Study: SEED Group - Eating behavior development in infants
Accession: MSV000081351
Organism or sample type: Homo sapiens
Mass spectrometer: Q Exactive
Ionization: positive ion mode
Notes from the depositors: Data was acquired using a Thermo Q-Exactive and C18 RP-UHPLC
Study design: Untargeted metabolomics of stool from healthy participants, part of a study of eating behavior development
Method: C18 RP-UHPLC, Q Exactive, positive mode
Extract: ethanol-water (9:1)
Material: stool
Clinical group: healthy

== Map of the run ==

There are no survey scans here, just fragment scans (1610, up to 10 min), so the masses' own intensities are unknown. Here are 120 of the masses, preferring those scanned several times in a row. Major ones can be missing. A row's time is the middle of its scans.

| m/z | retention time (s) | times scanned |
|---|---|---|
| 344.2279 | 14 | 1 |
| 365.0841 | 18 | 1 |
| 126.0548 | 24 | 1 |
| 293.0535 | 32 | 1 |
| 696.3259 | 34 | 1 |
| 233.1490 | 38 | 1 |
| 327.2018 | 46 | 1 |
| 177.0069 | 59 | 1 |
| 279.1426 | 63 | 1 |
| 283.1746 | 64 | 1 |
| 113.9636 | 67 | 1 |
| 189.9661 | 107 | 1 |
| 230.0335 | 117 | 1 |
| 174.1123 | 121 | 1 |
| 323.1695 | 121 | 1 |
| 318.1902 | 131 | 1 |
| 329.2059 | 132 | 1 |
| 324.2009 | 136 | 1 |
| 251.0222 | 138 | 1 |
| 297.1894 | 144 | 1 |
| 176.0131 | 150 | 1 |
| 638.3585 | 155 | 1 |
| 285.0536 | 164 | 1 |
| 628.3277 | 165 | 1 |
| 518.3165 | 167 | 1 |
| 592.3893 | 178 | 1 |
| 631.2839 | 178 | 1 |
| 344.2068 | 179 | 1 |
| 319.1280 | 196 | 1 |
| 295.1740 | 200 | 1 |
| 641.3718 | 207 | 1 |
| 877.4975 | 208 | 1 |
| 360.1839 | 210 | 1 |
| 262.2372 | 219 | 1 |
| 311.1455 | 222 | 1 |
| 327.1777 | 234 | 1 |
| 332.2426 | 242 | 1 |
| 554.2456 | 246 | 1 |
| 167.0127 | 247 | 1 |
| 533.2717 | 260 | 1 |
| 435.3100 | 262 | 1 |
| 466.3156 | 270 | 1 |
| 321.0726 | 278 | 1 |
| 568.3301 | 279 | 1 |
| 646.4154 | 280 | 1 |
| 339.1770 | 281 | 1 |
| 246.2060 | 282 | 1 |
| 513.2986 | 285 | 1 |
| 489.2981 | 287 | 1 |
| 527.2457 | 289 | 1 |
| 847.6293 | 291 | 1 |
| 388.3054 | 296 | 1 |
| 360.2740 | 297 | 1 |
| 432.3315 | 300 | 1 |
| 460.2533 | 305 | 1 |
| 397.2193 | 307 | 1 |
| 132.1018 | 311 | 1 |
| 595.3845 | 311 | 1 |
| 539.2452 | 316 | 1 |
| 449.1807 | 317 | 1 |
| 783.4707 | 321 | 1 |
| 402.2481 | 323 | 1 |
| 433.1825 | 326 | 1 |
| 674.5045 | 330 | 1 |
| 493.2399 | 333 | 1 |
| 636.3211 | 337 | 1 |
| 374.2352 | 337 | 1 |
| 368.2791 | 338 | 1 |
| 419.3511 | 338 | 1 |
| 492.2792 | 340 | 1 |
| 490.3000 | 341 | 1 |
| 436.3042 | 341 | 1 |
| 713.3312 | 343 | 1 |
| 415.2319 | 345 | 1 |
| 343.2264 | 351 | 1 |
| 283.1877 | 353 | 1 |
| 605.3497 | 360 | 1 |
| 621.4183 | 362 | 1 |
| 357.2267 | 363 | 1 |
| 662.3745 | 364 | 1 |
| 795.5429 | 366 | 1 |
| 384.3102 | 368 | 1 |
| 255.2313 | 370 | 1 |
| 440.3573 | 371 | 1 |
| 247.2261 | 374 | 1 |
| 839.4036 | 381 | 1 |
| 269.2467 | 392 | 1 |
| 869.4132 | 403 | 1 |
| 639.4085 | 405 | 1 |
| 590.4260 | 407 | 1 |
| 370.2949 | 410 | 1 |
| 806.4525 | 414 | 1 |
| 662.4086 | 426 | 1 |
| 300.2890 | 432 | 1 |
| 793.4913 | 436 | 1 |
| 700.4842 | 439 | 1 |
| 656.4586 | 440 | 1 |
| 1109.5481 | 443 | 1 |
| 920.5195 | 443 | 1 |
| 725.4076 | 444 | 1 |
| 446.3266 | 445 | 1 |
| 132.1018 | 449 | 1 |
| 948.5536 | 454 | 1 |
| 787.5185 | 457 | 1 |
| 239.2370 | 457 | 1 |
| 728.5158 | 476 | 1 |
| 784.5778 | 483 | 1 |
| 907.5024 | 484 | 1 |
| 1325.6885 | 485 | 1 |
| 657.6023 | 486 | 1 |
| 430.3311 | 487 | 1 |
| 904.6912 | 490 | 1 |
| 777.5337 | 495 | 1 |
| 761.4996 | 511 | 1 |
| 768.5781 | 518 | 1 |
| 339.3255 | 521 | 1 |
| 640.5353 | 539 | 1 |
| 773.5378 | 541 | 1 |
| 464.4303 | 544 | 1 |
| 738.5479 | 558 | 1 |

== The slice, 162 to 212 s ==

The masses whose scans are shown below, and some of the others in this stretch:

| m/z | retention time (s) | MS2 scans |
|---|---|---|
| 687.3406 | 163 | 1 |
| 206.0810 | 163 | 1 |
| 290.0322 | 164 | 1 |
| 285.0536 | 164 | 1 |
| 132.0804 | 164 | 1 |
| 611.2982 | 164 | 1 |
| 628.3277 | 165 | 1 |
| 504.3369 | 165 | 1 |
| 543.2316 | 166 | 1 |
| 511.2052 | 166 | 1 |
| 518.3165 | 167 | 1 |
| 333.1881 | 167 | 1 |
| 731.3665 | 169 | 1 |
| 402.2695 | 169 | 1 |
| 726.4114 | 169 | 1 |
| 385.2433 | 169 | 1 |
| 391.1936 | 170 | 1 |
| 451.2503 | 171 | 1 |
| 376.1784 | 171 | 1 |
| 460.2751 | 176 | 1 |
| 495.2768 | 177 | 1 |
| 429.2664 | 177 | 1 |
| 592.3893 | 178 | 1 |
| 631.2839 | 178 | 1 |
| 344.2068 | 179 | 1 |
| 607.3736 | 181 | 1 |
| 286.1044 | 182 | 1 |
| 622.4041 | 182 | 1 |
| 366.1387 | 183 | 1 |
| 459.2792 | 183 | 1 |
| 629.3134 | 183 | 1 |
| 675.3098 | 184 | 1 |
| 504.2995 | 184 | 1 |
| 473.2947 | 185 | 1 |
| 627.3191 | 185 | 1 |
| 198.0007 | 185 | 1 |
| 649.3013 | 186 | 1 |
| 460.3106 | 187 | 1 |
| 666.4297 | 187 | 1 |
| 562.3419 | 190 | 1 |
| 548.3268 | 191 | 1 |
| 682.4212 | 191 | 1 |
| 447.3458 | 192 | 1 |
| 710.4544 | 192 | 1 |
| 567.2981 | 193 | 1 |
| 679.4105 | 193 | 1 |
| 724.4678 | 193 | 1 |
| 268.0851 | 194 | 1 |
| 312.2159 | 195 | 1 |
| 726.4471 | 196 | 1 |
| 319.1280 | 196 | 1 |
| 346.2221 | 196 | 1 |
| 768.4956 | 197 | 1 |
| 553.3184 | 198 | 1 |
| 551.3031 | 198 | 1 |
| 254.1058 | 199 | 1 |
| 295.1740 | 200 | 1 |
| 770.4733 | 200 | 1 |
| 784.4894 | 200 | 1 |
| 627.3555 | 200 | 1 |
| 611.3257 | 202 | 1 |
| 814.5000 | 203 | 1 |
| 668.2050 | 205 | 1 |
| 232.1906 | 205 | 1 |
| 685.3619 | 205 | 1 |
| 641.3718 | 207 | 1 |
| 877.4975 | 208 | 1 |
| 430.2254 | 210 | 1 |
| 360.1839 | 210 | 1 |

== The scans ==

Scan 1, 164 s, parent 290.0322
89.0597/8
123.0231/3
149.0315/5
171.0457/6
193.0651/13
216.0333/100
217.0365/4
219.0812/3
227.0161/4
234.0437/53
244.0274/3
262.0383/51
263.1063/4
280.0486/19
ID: Likely calcium adduct ion: CaC12H12NO5+.

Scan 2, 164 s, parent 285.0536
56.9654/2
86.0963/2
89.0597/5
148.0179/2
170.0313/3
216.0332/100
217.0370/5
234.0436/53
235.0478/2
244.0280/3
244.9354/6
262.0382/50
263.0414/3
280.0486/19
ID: Likely calcium adduct ion: CaC13H13N2O3+.

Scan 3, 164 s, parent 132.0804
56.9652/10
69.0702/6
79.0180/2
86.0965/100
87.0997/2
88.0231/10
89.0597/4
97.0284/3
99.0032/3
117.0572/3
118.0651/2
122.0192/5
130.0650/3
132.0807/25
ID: The ion is C9H10N+. May be an in-source fragment. Much of the strong signal is not assigned to this ion.

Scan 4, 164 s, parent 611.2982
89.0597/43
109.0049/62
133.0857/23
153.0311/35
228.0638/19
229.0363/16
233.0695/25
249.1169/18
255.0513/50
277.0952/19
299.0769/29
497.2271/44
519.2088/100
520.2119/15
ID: By mass alone: 89.0597 C4H9O2+. No confident formula. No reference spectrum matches.

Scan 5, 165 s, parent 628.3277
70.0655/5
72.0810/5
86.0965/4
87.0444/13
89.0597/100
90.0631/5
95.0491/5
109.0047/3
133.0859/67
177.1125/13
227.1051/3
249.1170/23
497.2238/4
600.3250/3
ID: By mass alone: 89.0597 C4H9O2+, 87.0444 C4H7O2+, 70.0655 C4H8N+. No confident formula. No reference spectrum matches.

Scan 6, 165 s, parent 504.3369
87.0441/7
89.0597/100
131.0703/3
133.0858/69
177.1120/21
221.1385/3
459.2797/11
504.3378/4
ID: Tentatively CCOCCOCCOCCOCCOCCOCCOCCOCCOCCOCCO (C22H46O11, [M+NH4]+). Likely class: Organooxygen compounds.
Peak assignments:
- 504.3378 = C22H50NO11+ (precursor)
- 459.2797 = C20H43O11+ loss of C2H7N
- 177.1120 = C8H17O4+
- 89.0597 = C4H9O2+
- 87.0441 = C4H7O2+
Candidates for C22H46O11 [M+NH4]+, with the chance of each:
- CCOCCOCCOCCOCCOCCOCCOCCOCCOCCOCCO: 0.64
- OCCOCCOCCOCCOCCCCOCCOCCOCCOCCOCCO: 0.03
- not listed: 0.33

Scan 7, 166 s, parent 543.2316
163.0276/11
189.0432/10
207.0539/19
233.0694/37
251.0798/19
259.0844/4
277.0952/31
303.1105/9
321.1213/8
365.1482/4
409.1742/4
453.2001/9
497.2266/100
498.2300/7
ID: Tentative composition C26H36N2NaO9+. This ion alone may not settle the call.
Peak assignments:
- 497.2266 = C25H34N2NaO7+ loss of CH2O2
- 321.1213 = C17H18N2NaO3+
- 303.1105 = C17H16N2NaO2+
- 277.0952 = C15H14N2NaO2+
- 259.0844 = C15H12N2NaO+
- 251.0798 = C13H12N2NaO2+
- 233.0694 = C13H10N2NaO+

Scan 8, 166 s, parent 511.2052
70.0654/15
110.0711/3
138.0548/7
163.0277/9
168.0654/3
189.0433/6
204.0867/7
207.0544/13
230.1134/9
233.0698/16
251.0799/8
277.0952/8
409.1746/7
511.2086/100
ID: By mass alone: 138.0548 C7H8NO2+, 110.0711 C5H8N3+, 70.0654 C4H8N+. No confident formula. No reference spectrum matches.

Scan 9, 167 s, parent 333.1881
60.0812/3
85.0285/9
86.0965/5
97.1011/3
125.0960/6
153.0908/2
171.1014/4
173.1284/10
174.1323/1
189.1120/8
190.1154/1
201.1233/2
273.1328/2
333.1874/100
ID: By mass alone: 173.1284 C8H17N2O2+, 125.0960 C8H13O+, 97.1011 C7H13+, 86.0965 C5H12N+, 85.0285 C4H5O2+, 60.0812 C3H10N+. No confident formula. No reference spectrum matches.

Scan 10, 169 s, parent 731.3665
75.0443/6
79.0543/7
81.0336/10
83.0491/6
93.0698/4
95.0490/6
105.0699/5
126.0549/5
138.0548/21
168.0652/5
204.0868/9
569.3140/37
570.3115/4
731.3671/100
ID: Likely formula C30H60O18 ([M+Na]+, ion C30H60NaO18+). This scan alone may not settle the call.
Peak assignments:
- 731.3671 = C30H60NaO18+ (precursor)
- 569.3140 = C24H50NaO13+
- 105.0699 = C8H9+
- 95.0490 = C6H7O+
- 93.0698 = C7H9+
- 83.0491 = C5H7O+
- 81.0336 = C5H5O+
- 79.0543 = C6H7+
- 75.0443 = C3H7O2+
Candidates for C30H60O18 [M+Na]+, with the chance of each:
- OCCOCCOCCOCCOCCOCCOCCOCCOCCOCCOCCOCCOC1OC(CO)C(O)C(O)C1O (in silico): 0.10
- not listed: 0.90

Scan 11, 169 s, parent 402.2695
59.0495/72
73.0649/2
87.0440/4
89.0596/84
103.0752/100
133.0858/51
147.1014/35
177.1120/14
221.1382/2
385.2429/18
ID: Likely COCCOCCOCCOCCOCCOCCOCCOCCO (C17H36O9, [M+NH4]+). Likely class: Organooxygen compounds.
Peak assignments:
- 385.2429 = C17H37O9+ loss of NH3
- 177.1120 = C8H17O4+
- 147.1014 = C7H15O3+
- 103.0752 = C5H11O2+
- 89.0596 = C4H9O2+
- 59.0495 = C3H7O+
Candidates for C17H36O9 [M+NH4]+, with the chance of each:
- COCCOCCOCCOCCOCCOCCOCCOCCO: 0.76
- not listed: 0.24

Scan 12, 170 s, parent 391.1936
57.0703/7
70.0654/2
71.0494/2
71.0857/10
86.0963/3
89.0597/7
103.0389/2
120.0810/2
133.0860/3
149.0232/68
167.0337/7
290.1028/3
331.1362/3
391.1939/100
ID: Likely formula C16H32O9 ([M+Na]+, ion C16H32NaO9+). This ion alone may not settle the call.
Peak assignments:
- 391.1939 = C16H32NaO9+ (precursor)
- 167.0337 = C8H7O4+
- 149.0232 = C8H5O3+
- 89.0597 = C4H9O2+
- 71.0857 = C5H11+
- 57.0703 = C4H9+

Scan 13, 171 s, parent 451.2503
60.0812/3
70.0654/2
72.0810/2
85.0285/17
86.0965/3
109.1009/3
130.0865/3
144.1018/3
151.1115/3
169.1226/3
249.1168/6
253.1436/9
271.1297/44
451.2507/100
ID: The ion is C19H40NaO10+. This ion alone may not settle the call.

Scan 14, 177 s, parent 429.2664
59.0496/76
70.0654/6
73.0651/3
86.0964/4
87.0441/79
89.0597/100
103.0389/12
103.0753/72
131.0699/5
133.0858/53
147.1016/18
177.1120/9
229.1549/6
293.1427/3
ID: Tentatively nonaethylene glycol monomethyl ether, COCCOCCOCCOCCOCCOCCOCCOCCOCCO (C19H40O10, [M+H]+). Likely class: Organooxygen compounds.
Peak assignments:
- 177.1120 = C8H17O4+
- 147.1016 = C7H15O3+
- 131.0699 = C6H11O3+
- 103.0753 = C5H11O2+
- 103.0389 = C4H7O3+
- 89.0597 = C4H9O2+
- 87.0441 = C4H7O2+
- 59.0496 = C3H7O+
Candidates for C19H40O10 [M+H]+, with the chance of each:
- nonaethylene glycol monomethyl ether, COCCOCCOCCOCCOCCOCCOCCOCCOCCO: 0.51
- not listed: 0.49

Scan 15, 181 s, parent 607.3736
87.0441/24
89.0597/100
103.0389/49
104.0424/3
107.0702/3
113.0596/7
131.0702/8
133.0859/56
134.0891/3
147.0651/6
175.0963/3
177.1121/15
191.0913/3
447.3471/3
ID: Tentative composition C26H56NO14+. The selected precursor is its M+1 isotope peak.

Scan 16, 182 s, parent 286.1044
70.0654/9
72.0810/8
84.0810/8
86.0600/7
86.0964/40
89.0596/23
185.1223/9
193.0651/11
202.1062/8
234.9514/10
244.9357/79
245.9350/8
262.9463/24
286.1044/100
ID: The ion is C14H17NNaO4+. This ion alone may not settle the call.

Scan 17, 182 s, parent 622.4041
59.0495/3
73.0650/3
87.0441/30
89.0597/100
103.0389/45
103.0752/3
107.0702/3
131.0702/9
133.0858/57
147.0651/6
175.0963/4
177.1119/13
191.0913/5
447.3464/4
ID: By mass alone: 131.0702 C6H11O3+, 103.0389 C4H7O3+, 89.0597 C4H9O2+, 87.0441 C4H7O2+. Candidate ion formulas, none certain: C33H56N3O8+, score 0.21; C31H61NO9P+, score 0.09. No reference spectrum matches.

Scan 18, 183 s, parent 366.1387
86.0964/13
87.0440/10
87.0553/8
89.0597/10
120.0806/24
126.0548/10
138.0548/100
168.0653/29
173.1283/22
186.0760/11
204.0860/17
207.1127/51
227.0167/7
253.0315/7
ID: Likely formula C14H23NO10 ([M+H]+, ion C14H24NO10+). Likely class: Organooxygen compounds.
Peak assignments:
- 204.0860 = C8H14NO5+
- 186.0760 = C8H12NO4+
- 168.0653 = C8H10NO3+
- 138.0548 = C7H8NO2+
- 126.0548 = C6H8NO2+
- 120.0806 = C8H10N+
- 89.0597 = C4H9O2+
- 87.0440 = C4H7O2+
- 86.0964 = C5H12N+
Candidates for C14H25NO11 [M+H-H2O]+, with the chance of each:
- Gal.beta.1-4GlcNAc, CC(=O)NC1C(O)OC(CO)C(OC2OC(CO)C(O)C(O)C2O)C1O: 0.10
- Glycan Lacto-N-biose, CC(=O)NC1C(O)OC(CO)C(O)C1OC1OC(CO)C(O)C(O)C1O: 0.07
- beta-GlcpNAc-(1->6)-Galp, CC(=O)NC1C(OCC2OC(O)C(O)C(O)C2O)OC(CO)C(O)C1O: 0.04
- not listed: 0.79

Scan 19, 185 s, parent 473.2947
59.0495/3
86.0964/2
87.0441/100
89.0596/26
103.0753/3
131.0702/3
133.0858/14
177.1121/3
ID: Tentatively COCCOCCOCCOCCOCCOCCOCCOCCOCCOCCO (C21H44O11, [M+H]+).
Peak assignments:
- 89.0596 = C4H9O2+
- 87.0441 = C4H7O2+
Candidates for C21H44O11 [M+H]+, with the chance of each:
- COCCOCCOCCOCCOCCOCCOCCOCCOCCOCCO: 0.64
- not listed: 0.36

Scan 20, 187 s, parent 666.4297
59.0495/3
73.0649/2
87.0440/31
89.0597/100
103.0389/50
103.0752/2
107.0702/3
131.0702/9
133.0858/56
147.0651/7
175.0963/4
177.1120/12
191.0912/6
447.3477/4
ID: Likely formula C29H60O15 ([M+NH4]+, ion C29H64NO15+). Likely class: Organooxygen compounds.
Peak assignments:
- 191.0912 = C8H15O5+
- 177.1120 = C8H17O4+
- 147.0651 = C6H11O4+
- 131.0702 = C6H11O3+
- 103.0389 = C4H7O3+
- 89.0597 = C4H9O2+
- 87.0440 = C4H7O2+
Candidates for C29H60O15 [M+NH4]+, with the chance of each:
- COCCOCCOCCOCCOCCOCCOCCOCCOCCOCCOCCOCCOCCOCCO: 0.16
- OCCOCCOCCOCCOCCOCCOCCCOCCOCCOCCOCCOCCOCCOCCO (in silico): 0.06
- not listed: 0.78

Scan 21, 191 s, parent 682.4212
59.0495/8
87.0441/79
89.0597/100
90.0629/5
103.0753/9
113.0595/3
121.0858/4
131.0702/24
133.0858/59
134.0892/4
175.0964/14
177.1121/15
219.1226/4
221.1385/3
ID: Likely formula C29H60O16 ([M+NH4]+, ion C29H64NO16+).
Peak assignments:
- 177.1121 = C8H17O4+
- 175.0964 = C8H15O4+
- 131.0702 = C6H11O3+
- 103.0753 = C5H11O2+
- 89.0597 = C4H9O2+
- 87.0441 = C4H7O2+
- 59.0495 = C3H7O+

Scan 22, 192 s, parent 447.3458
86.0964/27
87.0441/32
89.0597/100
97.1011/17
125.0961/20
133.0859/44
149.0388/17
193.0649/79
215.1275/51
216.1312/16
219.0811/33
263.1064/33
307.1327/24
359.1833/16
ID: By mass alone: 125.0961 C8H13O+, 97.1011 C7H13+, 89.0597 C4H9O2+, 87.0441 C4H7O2+, 86.0964 C5H12N+. No confident formula. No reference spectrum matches.

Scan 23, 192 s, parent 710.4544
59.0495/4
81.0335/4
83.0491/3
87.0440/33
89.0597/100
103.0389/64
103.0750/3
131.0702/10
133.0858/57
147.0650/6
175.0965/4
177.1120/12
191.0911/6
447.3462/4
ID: Likely formula C31H64O16 ([M+NH4]+, ion C31H68NO16+). Likely class: Organooxygen compounds.
Peak assignments:
- 191.0911 = C8H15O5+
- 177.1120 = C8H17O4+
- 147.0650 = C6H11O4+
- 131.0702 = C6H11O3+
- 103.0389 = C4H7O3+
- 89.0597 = C4H9O2+
- 87.0440 = C4H7O2+
Candidates for C31H64O16 [M+NH4]+, with the chance of each:
- COCCOCCOCCOCCOCCOCCOCCOCCOCCOCCOCCOCCOCCOCCOCCO: 0.15
- OCCOCCOCCOCCOCCOCCOCCCOCCOCCOCCOCCOCCOCCOCCOCCO (in silico): 0.03
- CC(COCCOCCOCCOCCOCCOCCOCCO)OCCOCCOCCOCCOCCOCCOCCO (in silico): 0.03
- OCCOCCOCCOCCOCCOCCOCCOCCCOCCOCCOCCOCCOCCOCCOCCO (in silico): 0.03
- not listed: 0.76

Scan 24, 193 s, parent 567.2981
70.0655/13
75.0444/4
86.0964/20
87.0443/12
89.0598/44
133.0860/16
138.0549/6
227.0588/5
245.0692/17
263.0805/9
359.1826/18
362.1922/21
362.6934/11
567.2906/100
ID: By mass alone: 138.0549 C7H8NO2+, 89.0598 C4H9O2+, 87.0443 C4H7O2+, 86.0964 C5H12N+, 75.0444 C3H7O2+, 70.0655 C4H8N+. No confident formula. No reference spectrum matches.

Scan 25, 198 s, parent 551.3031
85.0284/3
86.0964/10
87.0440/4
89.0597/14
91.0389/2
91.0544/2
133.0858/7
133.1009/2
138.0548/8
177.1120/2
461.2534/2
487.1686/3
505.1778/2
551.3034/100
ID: By mass alone: 91.0544 C7H7+, 91.0389 C3H7O3+, 89.0597 C4H9O2+, 87.0440 C4H7O2+, 86.0964 C5H12N+, 85.0284 C4H5O2+. No confident formula. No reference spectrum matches.

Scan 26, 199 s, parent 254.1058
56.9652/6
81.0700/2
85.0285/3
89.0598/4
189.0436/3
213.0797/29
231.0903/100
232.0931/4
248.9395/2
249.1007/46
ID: Reads as metal adduct ion.

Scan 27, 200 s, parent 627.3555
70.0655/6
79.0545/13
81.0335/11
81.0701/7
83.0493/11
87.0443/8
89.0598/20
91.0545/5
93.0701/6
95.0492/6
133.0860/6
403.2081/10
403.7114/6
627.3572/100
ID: By mass alone: 95.0492 C6H7O+, 93.0701 C7H9+, 91.0545 C7H7+, 89.0598 C4H9O2+, 87.0443 C4H7O2+, 83.0493 C5H7O+, 81.0701 C6H9+, 81.0335 C5H5O+, 79.0545 C6H7+, 70.0655 C4H8N+. No confident formula. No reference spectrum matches.

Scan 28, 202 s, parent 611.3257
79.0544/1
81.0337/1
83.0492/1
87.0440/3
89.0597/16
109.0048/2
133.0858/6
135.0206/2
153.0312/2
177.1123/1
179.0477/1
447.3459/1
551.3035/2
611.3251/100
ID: Likely formula C26H52O14 ([M+Na]+, ion C26H52NaO14+). This ion alone may not settle the call.
Peak assignments:
- 611.3251 = C26H52NaO14+ (precursor)
- 551.3035 = C24H48NaO12+ loss of C2H4O2
- 177.1123 = C8H17O4+
- 89.0597 = C4H9O2+
- 87.0440 = C4H7O2+
- 83.0492 = C5H7O+
- 81.0337 = C5H5O+
- 79.0544 = C6H7+

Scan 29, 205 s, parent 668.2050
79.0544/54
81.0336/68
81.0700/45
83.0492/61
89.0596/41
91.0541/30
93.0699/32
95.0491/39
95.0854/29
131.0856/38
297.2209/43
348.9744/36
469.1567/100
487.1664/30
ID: Candidate ion formulas, none certain: C23H42NO19S+, score 0.85. Top candidate: [M+H]+ of C23H41NO19S. Under C23H42NO19S+: assigned product ions: 487.1664 C18H31O15+, 297.2209 C21H29O+, 131.0856 C10H11+, 95.0854 C7H11+, 95.0491 C6H7O+, 93.0699 C7H9+, 91.0541 C7H7+, 89.0596 C4H9O2+, 83.0492 C5H7O+, 81.0700 C6H9+, 81.0336 C5H5O+, 79.0544 C6H7+. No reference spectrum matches.

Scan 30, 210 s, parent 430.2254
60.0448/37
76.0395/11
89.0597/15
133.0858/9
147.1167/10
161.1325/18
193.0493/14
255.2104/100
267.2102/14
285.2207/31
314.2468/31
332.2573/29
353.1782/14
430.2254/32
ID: By mass alone: 161.1325 C12H17+, 147.1167 C11H15+, 89.0597 C4H9O2+, 76.0395 C2H6NO2+, 60.0448 C2H6NO+. Candidate ion formulas, none certain: C21H36NO6S+, score 0.46. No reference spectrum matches.

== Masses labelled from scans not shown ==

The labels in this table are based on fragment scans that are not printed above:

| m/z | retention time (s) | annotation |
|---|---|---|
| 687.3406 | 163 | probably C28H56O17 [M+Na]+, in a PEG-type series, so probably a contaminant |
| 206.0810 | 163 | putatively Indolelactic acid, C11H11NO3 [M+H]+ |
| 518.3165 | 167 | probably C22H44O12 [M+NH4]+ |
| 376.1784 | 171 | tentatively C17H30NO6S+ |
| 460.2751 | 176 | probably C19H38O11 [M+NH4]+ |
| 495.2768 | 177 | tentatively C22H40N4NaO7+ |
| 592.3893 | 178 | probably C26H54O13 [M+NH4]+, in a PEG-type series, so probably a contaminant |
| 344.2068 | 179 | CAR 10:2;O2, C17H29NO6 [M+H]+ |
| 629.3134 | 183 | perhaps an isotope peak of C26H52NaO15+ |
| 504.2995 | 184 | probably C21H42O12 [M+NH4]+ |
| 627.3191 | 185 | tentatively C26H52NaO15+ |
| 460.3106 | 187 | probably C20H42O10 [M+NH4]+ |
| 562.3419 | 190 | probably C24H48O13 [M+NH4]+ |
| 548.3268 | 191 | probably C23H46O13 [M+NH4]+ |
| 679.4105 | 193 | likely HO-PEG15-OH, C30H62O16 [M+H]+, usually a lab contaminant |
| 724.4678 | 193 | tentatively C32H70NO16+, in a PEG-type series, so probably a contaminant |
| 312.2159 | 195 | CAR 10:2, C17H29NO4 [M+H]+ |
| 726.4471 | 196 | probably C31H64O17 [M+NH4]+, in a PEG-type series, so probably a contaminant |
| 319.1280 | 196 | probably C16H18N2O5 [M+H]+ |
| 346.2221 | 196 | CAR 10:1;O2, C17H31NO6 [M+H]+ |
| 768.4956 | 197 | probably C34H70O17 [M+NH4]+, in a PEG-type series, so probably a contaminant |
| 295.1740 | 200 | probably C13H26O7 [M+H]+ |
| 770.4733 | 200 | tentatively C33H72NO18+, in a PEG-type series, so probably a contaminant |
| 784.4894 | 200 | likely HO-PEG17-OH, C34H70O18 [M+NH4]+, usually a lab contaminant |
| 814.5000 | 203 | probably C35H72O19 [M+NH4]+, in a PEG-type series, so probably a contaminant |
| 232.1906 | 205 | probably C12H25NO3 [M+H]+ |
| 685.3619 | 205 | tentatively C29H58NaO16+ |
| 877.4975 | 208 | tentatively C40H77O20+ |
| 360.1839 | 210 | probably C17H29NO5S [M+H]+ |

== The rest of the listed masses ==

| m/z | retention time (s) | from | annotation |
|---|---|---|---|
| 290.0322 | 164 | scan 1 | probably a calcium adduct ion |
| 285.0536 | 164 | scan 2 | probably a calcium adduct ion |
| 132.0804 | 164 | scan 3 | probably C9H10N+ (the spectrum may be mixed) |
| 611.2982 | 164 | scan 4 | unlabelled |
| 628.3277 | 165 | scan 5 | unlabelled |
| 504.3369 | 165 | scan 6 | tentatively CCOCCOCCOCCOCCOCCOCCOCCOCCOCCOCCO, C22H46O11 [M+NH4]+, usually a lab contaminant |
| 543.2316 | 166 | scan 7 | tentatively C26H36N2NaO9+ |
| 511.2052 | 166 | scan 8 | unlabelled |
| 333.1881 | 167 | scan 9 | unlabelled |
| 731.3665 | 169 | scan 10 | probably C30H60O18 [M+Na]+, in a PEG-type series, so probably a contaminant |
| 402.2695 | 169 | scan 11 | likely COCCOCCOCCOCCOCCOCCOCCOCCO, C17H36O9 [M+NH4]+, usually a lab contaminant |
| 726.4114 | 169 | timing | probably [M+NH4]+ of the molecule that gives 731.3665 (C30H60O18), in a PEG-type series, so probably a contaminant |
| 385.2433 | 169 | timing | probably [M+H]+ of the molecule that gives 402.2695 (likely COCCOCCOCCOCCOCCOCCOCCOCCO), usually a lab contaminant |
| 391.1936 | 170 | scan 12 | probably C16H32O9 [M+Na]+ |
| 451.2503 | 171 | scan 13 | probably C19H40NaO10+ |
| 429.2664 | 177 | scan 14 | tentatively nonaethylene glycol monomethyl ether, C19H40O10 [M+H]+, usually a lab contaminant |
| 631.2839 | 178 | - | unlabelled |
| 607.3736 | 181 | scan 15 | perhaps an isotope peak of C26H56NO14+ |
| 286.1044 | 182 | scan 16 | probably C14H17NNaO4+ |
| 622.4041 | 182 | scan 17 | unlabelled |
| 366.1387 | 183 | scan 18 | probably C14H23NO10 [M+H]+ |
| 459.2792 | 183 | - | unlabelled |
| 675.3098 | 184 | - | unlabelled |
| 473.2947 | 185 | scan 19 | tentatively COCCOCCOCCOCCOCCOCCOCCOCCOCCOCCO, C21H44O11 [M+H]+, usually a lab contaminant |
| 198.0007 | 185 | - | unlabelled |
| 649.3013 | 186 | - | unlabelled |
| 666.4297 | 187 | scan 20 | probably C29H60O15 [M+NH4]+ |
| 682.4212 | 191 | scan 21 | probably C29H60O16 [M+NH4]+, in a PEG-type series, so probably a contaminant |
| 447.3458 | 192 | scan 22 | unlabelled |
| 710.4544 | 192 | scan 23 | probably C31H64O16 [M+NH4]+ |
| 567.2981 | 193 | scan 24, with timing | probably [M+Na]+ of the molecule that gives 562.3419 (C24H48O13) |
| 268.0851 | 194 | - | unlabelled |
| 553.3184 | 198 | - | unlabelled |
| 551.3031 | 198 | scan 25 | unlabelled |
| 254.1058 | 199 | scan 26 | probably a metal adduct ion |
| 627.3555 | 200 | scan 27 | unlabelled |
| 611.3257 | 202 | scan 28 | probably C26H52O14 [M+Na]+ |
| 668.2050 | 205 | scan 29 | unlabelled |
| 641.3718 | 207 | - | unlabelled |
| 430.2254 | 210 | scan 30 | unlabelled |

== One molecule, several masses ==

- At 169 s, 2 masses probably come from one molecule, C30H60O18, in a PEG-type series, so probably a contaminant: 731.3665 [M+Na]+ and 726.4114 [M+NH4]+.
- At 169 s, 2 masses probably come from one molecule, likely COCCOCCOCCOCCOCCOCCOCCOCCO (C17H36O9), usually a lab contaminant: 402.2695 [M+NH4]+ and 385.2433 [M+H]+.
- At 190 s, 2 masses probably come from one molecule, C24H48O13: 562.3419 [M+NH4]+ and 567.2981 [M+Na]+.